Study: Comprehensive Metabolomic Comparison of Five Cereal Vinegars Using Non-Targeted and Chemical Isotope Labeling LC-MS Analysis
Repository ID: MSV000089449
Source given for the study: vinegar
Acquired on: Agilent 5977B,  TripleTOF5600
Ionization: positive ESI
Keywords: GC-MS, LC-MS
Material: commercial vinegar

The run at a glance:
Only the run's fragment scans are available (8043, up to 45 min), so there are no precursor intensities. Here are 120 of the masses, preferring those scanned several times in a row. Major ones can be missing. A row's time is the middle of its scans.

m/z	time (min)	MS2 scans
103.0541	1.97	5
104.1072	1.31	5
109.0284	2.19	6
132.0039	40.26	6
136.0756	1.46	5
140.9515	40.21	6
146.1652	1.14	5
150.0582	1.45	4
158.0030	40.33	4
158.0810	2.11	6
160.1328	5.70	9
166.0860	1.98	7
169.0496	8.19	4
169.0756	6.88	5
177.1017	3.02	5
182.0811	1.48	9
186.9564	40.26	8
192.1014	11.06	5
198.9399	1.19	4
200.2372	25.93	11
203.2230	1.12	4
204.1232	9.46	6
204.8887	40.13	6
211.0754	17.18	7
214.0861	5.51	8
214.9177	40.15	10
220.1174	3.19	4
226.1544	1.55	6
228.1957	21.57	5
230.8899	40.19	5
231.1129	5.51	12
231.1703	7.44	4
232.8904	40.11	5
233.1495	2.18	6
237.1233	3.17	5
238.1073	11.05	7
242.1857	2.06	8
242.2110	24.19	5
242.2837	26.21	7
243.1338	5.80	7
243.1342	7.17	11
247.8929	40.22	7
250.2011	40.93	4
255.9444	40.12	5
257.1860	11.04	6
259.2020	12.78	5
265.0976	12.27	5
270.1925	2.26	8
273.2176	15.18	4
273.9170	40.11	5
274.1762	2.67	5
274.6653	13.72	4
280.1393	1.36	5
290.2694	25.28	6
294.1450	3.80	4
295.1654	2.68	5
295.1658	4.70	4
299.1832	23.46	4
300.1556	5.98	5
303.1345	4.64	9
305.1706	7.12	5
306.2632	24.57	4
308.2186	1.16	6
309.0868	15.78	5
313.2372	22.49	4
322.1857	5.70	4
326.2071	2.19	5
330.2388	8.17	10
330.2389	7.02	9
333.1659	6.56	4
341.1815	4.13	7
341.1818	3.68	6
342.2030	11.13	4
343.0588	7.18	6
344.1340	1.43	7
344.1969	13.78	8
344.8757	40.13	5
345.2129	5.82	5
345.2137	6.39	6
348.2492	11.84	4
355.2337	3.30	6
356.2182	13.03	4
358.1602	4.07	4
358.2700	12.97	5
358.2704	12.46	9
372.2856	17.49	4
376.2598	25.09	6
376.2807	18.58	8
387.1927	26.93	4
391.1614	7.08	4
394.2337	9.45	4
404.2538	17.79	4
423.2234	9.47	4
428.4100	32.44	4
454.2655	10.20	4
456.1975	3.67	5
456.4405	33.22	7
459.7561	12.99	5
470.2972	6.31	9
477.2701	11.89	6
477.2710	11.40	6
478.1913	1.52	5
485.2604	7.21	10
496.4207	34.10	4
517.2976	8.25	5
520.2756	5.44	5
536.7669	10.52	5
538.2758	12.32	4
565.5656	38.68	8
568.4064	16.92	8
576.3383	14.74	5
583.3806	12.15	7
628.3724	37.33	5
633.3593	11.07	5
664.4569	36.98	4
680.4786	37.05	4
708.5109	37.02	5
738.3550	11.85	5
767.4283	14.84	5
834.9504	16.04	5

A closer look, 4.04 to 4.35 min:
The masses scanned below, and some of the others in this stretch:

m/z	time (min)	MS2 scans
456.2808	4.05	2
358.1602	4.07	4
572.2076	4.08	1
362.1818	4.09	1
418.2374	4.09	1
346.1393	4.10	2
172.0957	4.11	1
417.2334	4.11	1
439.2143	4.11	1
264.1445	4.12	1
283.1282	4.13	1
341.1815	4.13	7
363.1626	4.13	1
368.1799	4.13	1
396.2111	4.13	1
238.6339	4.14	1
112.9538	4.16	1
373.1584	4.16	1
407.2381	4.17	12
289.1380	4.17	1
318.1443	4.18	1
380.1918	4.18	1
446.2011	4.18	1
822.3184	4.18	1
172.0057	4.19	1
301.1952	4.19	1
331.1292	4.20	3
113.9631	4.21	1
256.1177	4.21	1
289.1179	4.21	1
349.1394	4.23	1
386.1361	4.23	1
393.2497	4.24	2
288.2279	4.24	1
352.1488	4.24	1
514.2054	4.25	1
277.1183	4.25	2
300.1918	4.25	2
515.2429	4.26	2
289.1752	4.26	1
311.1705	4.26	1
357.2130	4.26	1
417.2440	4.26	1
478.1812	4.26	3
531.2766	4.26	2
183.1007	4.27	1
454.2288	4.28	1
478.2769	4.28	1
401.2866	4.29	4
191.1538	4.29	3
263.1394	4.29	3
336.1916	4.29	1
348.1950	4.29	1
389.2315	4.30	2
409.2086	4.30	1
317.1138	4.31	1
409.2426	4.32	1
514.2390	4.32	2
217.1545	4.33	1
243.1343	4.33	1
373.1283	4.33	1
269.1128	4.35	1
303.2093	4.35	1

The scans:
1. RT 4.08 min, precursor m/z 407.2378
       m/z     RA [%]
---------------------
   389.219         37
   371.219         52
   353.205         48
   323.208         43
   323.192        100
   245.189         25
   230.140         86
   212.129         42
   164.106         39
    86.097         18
Ion formula probably C18H35N2O8+. Confidence 0.60.

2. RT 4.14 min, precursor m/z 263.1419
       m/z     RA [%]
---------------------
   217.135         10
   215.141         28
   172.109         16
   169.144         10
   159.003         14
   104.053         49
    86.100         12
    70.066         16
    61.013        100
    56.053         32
Ion formula probably C11H23N2O3S+. This spectrum alone may not be enough to confirm it. Much of the strong signal is not assigned to this ion.

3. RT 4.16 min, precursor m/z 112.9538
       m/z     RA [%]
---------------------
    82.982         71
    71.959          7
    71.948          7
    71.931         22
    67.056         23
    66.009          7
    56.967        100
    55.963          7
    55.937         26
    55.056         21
Reads as inorganic or metal-containing ion. Confidence 0.65.

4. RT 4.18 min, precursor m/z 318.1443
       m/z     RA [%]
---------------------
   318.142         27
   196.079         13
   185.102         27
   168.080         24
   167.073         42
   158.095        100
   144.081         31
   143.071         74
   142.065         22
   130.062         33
Ion formula probably C16H20N3O4+. A better scan would help confirm this. Confidence 0.79.
Possible structures for C16H19N3O4 [M+H]+ (probability):
CC(OC(=O)CCCc1c[nH]c2ccccc12)C(=O)NC(N)=O, p=8%
WHP dipeptide, NC(Cc1c[nH]c2ccccc12)C(=O)N1CC(O)CC1C(=O)O, p=4%
CC(=O)NNC(=O)COC(=O)CCCc1c[nH]c2ccccc12, p=3%
CNC(=O)NC(=O)COC(=O)CCCc1c[nH]c2ccccc12, p=3%
other, p=82%

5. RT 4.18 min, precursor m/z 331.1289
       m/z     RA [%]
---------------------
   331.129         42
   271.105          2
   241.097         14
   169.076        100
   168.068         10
Ion formula probably C17H19N2O5+. Another ion of the same compound would help confirm this. Confidence 0.58.

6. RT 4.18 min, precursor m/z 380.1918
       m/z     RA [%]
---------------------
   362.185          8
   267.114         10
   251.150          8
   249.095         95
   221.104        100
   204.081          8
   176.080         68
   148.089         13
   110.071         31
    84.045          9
By mass alone: 110.071 C5H8N3+, 84.045 C4H6NO+.

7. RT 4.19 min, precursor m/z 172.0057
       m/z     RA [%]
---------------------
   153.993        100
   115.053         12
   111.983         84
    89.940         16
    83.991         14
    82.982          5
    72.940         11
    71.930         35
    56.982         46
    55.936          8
The ion is C6H6NO3S+. A better scan would help confirm this. Much of the strong signal is not assigned to this ion.

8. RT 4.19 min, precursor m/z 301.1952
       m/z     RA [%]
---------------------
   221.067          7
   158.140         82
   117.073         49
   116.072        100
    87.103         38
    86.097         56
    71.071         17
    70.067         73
Ion formula probably C14H26N3O4+. What was isolated is the M+1 isotope of that ion.

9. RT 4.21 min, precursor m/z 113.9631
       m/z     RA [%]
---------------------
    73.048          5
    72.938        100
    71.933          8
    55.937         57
Reads as inorganic or metal-containing ion. Confidence 0.80.

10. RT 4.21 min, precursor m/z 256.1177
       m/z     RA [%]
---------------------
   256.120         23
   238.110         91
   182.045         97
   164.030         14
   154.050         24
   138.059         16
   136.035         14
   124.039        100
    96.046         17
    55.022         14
Assigned ions: 182.045 C8H8NO4+, 154.050 C7H8NO3+, 124.039 C6H6NO2+. Ion C12H18NO5+, likely [M+H]+ of C12H17NO5; structure open. Confidence 0.84.

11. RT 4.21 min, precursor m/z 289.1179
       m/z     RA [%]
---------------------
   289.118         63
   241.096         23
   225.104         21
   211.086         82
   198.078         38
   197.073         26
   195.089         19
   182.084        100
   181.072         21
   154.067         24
Formula candidates: C15H17N2O4+ 0.84. The first would be C15H16N2O4 as [M+H]+.

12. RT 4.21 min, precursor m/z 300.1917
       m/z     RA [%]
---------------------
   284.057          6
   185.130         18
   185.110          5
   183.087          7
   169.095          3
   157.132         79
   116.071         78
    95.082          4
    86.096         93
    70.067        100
Ion C14H26N3O4+, likely [M+H]+ of C14H25N3O4; structure open. A better scan would help confirm this. Confidence 0.79.
Possible structures for C14H25N3O4 [M+H]+ (probability):
Leu-Ala-Pro, CC(C)CC(N)C(=O)NC(C)C(=O)N1CCCC1C(=O)O, p=9%
Ile-Ala-Pro, CCC(C)C(N)C(=O)NC(C)C(=O)N1CCCC1C(=O)O, p=9%
Ala-Ile-Pro, CCC(C)C(NC(=O)C(C)N)C(=O)N1CCCC1C(=O)O, p=8%
Ala-Leu-Pro, CC(C)CC(NC(=O)C(C)N)C(=O)N1CCCC1C(=O)O, p=4%
other, p=70%

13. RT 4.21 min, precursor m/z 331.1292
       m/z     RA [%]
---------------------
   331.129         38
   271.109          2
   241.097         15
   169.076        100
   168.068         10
Formula candidates: C17H19N2O5+ 0.58. The first would be C17H18N2O5 as [M+H]+. Under C17H19N2O5+: assigned product ions: 241.097 C14H13N2O2+, 169.076 C11H9N2+. Losses from the precursor: C6H10O5 to 169.076.

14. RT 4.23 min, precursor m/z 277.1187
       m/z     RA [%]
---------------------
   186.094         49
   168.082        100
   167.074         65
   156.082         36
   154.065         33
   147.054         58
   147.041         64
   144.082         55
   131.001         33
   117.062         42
Ion formula probably C14H17N2O4+. Confidence 0.60.
Possible structures for C14H16N2O4 [M+H]+ (probability):
2-[4-(1H-indol-3-yl)butanoylamino]oxyacetic acid, O=C(O)CONC(=O)CCCc1c[nH]c2ccccc12, p=37%
other, p=63%

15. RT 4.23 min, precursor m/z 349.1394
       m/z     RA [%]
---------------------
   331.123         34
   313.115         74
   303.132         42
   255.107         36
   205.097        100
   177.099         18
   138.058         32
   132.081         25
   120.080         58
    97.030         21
By mass alone: 132.081 C9H10N+.

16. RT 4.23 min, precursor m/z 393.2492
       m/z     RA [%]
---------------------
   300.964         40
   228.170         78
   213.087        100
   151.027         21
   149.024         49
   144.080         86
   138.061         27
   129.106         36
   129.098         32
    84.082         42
Assigned ions: 228.170 C11H22N3O2+, 213.087 C9H13N2O4+, 149.024 C8H5O3+. Ion formula probably C20H33N4O4+.

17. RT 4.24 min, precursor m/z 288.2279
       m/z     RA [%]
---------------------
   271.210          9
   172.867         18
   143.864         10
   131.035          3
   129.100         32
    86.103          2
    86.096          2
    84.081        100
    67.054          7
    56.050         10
Ion C14H30N3O3+, likely [M+H]+ of C14H29N3O3; structure open. Confidence 0.92. Likely class: Carboxylic acids and derivatives. A better scan would help confirm this.
Possible structures for C14H29N3O3 [M+H]+ (probability):
CCOC(=O)C(CC(C)C)NC(=O)C(N)CCCCN, p=31%
CCOC(=O)C(NC(=O)C(N)CCCCN)C(C)CC (in silico), p=4%
other, p=65%

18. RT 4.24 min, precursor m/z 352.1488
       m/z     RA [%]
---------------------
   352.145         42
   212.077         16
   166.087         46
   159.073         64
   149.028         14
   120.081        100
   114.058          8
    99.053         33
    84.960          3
By mass alone: 166.087 C9H12NO2+, 120.081 C8H10N+.

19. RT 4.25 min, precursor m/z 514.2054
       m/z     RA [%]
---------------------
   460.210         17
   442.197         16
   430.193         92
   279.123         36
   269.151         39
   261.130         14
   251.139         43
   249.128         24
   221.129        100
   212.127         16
No confident match or formula.

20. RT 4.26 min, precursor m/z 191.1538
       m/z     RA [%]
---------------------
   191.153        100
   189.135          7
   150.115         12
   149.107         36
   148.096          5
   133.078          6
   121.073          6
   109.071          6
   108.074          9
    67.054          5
Assigned product ions: 149.107 C9H13N2+, 67.054 C5H7+. Ion C12H19N2+, likely [M+H]+ of C12H18N2; structure open. Confidence 0.72.
Possible structures for C12H18N2 [M+H]+ (probability):
1,6-dimethyl-2,3,4,5-tetrahydro-1,6-benzodiazocine, CN1CCCCN(C)c2ccccc21, p=11%
other, p=89%

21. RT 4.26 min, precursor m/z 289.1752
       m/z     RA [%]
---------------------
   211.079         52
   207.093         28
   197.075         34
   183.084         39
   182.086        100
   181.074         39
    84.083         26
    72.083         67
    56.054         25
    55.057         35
The ion is C13H25N2O5+. A better scan would help confirm this. Much of the strong signal is not assigned to this ion.

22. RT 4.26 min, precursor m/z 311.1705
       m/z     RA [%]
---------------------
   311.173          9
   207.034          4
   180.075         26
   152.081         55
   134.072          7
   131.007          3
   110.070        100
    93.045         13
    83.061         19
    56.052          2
By mass alone: 93.045 C5H5N2+, 83.061 C4H7N2+.

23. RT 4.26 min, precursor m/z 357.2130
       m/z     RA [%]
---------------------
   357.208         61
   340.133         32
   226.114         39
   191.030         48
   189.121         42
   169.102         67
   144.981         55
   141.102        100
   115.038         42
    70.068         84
No annotation.

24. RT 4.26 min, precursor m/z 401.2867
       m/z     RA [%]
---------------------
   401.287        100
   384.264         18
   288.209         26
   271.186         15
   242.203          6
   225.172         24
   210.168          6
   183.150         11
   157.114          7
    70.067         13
Ion C18H37N6O4+, likely [M+H]+ of C18H36N6O4; structure open. Confidence 0.79.
Possible structures for C18H36N6O4 [M+H]+ (probability):
Arg-Ile-Ile, CCC(C)C(NC(=O)C(NC(=O)C(N)CCCN=C(N)N)C(C)CC)C(=O)O, p=28%
Ile-Arg-Ile, CCC(C)C(N)C(=O)NC(CCCN=C(N)N)C(=O)NC(C(=O)O)C(C)CC, p=17%
Leu-Arg-Ile, CCC(C)C(NC(=O)C(CCCN=C(N)N)NC(=O)C(N)CC(C)C)C(=O)O, p=13%
Arg-Leu-Ile, CCC(C)C(NC(=O)C(CC(C)C)NC(=O)C(N)CCCN=C(N)N)C(=O)O, p=4%
other, p=38%

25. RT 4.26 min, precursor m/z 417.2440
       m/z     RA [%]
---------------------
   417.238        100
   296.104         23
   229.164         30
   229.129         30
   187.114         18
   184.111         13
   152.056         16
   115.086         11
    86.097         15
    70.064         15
By mass alone: 86.097 C5H12N+.

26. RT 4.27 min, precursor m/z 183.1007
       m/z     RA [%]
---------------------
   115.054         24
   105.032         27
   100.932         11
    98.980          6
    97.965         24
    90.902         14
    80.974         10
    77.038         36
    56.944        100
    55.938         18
By mass alone: 77.038 C6H5+.

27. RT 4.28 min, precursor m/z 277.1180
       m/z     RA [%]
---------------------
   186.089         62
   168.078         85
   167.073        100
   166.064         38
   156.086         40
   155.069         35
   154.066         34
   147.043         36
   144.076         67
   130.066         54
Ion C14H17N2O4+, likely [M+H]+ of C14H16N2O4; structure open.

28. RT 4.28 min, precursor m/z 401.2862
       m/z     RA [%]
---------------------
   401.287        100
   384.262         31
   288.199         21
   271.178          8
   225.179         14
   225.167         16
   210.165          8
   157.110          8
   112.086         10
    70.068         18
The ion is C18H37N6O4+. A better scan would help confirm this.

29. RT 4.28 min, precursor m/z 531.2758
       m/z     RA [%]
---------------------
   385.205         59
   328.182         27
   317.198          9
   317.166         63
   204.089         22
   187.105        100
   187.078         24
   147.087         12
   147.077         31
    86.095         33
Ion formula probably C22H39N6O9+. This spectrum alone may not be enough to confirm it. Confidence 0.65.

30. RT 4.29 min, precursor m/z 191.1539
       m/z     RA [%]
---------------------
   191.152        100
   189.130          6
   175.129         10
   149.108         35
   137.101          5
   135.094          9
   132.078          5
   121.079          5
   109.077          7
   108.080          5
Losses from the precursor: C3H6 to 149.108. By mass alone: 149.108 C9H13N2+.

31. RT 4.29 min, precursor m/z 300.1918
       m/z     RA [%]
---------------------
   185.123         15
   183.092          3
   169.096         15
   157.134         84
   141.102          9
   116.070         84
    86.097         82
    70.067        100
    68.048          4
The ion is C14H26N3O4+. A better scan would help confirm this.

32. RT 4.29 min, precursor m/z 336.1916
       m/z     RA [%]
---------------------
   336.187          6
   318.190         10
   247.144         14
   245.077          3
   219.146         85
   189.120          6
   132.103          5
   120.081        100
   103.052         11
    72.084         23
Ion C17H26N3O4+, likely [M+H]+ of C17H25N3O4; structure open. Confidence 0.96.
Possible structures for C17H25N3O4 [M+H]+ (probability):
Phe-Val-Ala, CC(NC(=O)C(NC(=O)C(N)Cc1ccccc1)C(C)C)C(=O)O, p=38%
other, p=62%

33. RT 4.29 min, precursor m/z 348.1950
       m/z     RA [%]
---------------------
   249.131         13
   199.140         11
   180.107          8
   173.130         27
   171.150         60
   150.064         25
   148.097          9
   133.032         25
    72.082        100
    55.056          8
By mass alone: 171.150 C9H19N2O+, 148.097 C6H14NO3+.

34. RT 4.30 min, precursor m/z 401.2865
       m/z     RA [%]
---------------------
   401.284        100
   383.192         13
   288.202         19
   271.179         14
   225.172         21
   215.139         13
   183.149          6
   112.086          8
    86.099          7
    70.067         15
By mass alone: 112.086 C5H10N3+.

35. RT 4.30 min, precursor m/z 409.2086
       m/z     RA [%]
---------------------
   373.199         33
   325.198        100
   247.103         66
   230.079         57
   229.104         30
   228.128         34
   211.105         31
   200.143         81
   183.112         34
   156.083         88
No confident match or formula.

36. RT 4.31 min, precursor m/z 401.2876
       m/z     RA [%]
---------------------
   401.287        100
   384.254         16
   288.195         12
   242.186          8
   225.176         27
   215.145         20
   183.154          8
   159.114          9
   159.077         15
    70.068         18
The ion is C18H37N6O4+. A better scan would help confirm this.

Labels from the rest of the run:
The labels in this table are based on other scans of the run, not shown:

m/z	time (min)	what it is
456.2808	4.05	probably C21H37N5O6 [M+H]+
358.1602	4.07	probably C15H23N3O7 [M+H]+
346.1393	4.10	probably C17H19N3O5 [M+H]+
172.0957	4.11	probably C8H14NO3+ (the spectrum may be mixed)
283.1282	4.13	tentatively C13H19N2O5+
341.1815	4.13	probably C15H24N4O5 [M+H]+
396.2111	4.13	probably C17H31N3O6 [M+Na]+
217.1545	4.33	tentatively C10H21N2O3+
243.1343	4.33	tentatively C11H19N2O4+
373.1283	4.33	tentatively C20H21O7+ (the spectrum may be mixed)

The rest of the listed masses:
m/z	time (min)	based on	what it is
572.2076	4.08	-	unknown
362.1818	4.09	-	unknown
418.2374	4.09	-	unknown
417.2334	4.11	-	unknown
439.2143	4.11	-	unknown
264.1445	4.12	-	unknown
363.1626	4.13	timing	probably [M+Na]+ of the molecule that gives 341.1815 (C15H24N4O5)
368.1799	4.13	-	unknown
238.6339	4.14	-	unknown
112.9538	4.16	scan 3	probably an inorganic or metal-containing ion
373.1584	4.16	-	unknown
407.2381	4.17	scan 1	tentatively C18H35N2O8+
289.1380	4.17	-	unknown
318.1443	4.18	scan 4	tentatively C16H20N3O4+
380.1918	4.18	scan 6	unknown
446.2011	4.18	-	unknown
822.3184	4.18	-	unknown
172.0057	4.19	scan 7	probably C6H6NO3S+ (the spectrum may be mixed)
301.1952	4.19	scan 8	perhaps an isotope peak of C14H26N3O4+
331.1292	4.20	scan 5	tentatively C17H19N2O5+
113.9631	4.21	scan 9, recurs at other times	probably an inorganic or metal-containing ion (perhaps background, or a peak's tail)
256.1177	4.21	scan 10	probably C12H17NO5 [M+H]+
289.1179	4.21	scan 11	unknown
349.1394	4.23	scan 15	unknown
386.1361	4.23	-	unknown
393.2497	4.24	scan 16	tentatively C20H33N4O4+
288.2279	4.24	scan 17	probably C14H29N3O3 [M+H]+
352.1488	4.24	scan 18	unknown
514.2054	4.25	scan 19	unknown
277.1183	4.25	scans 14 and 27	probably C14H16N2O4 [M+H]+
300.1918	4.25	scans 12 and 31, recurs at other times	probably C14H25N3O4 [M+H]+ (perhaps background, or a peak's tail)
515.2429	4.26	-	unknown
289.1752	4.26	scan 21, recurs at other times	probably C13H25N2O5+ (the spectrum may be mixed) (perhaps background, or a peak's tail)
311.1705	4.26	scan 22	unknown
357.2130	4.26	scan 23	unknown
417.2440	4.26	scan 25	unknown
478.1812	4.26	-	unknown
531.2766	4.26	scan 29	tentatively C22H39N6O9+
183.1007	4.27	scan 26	unknown
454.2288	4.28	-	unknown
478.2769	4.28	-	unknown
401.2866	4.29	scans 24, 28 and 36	probably C18H36N6O4 [M+H]+
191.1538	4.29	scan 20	probably C12H18N2 [M+H]+
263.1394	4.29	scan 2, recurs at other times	tentatively C11H23N2O3S+ (the spectrum may be mixed) (perhaps background, or a peak's tail)
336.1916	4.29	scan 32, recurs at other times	probably C17H25N3O4 [M+H]+ (perhaps background, or a peak's tail)
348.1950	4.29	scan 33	unknown
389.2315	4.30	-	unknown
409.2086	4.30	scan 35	unknown
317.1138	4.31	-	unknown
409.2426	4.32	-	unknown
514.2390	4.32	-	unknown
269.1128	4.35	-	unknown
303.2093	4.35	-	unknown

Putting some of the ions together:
- At 4.13 min, 2 masses probably come from one molecule, C15H24N4O5: 341.1815 [M+H]+ and 363.1626 [M+Na]+.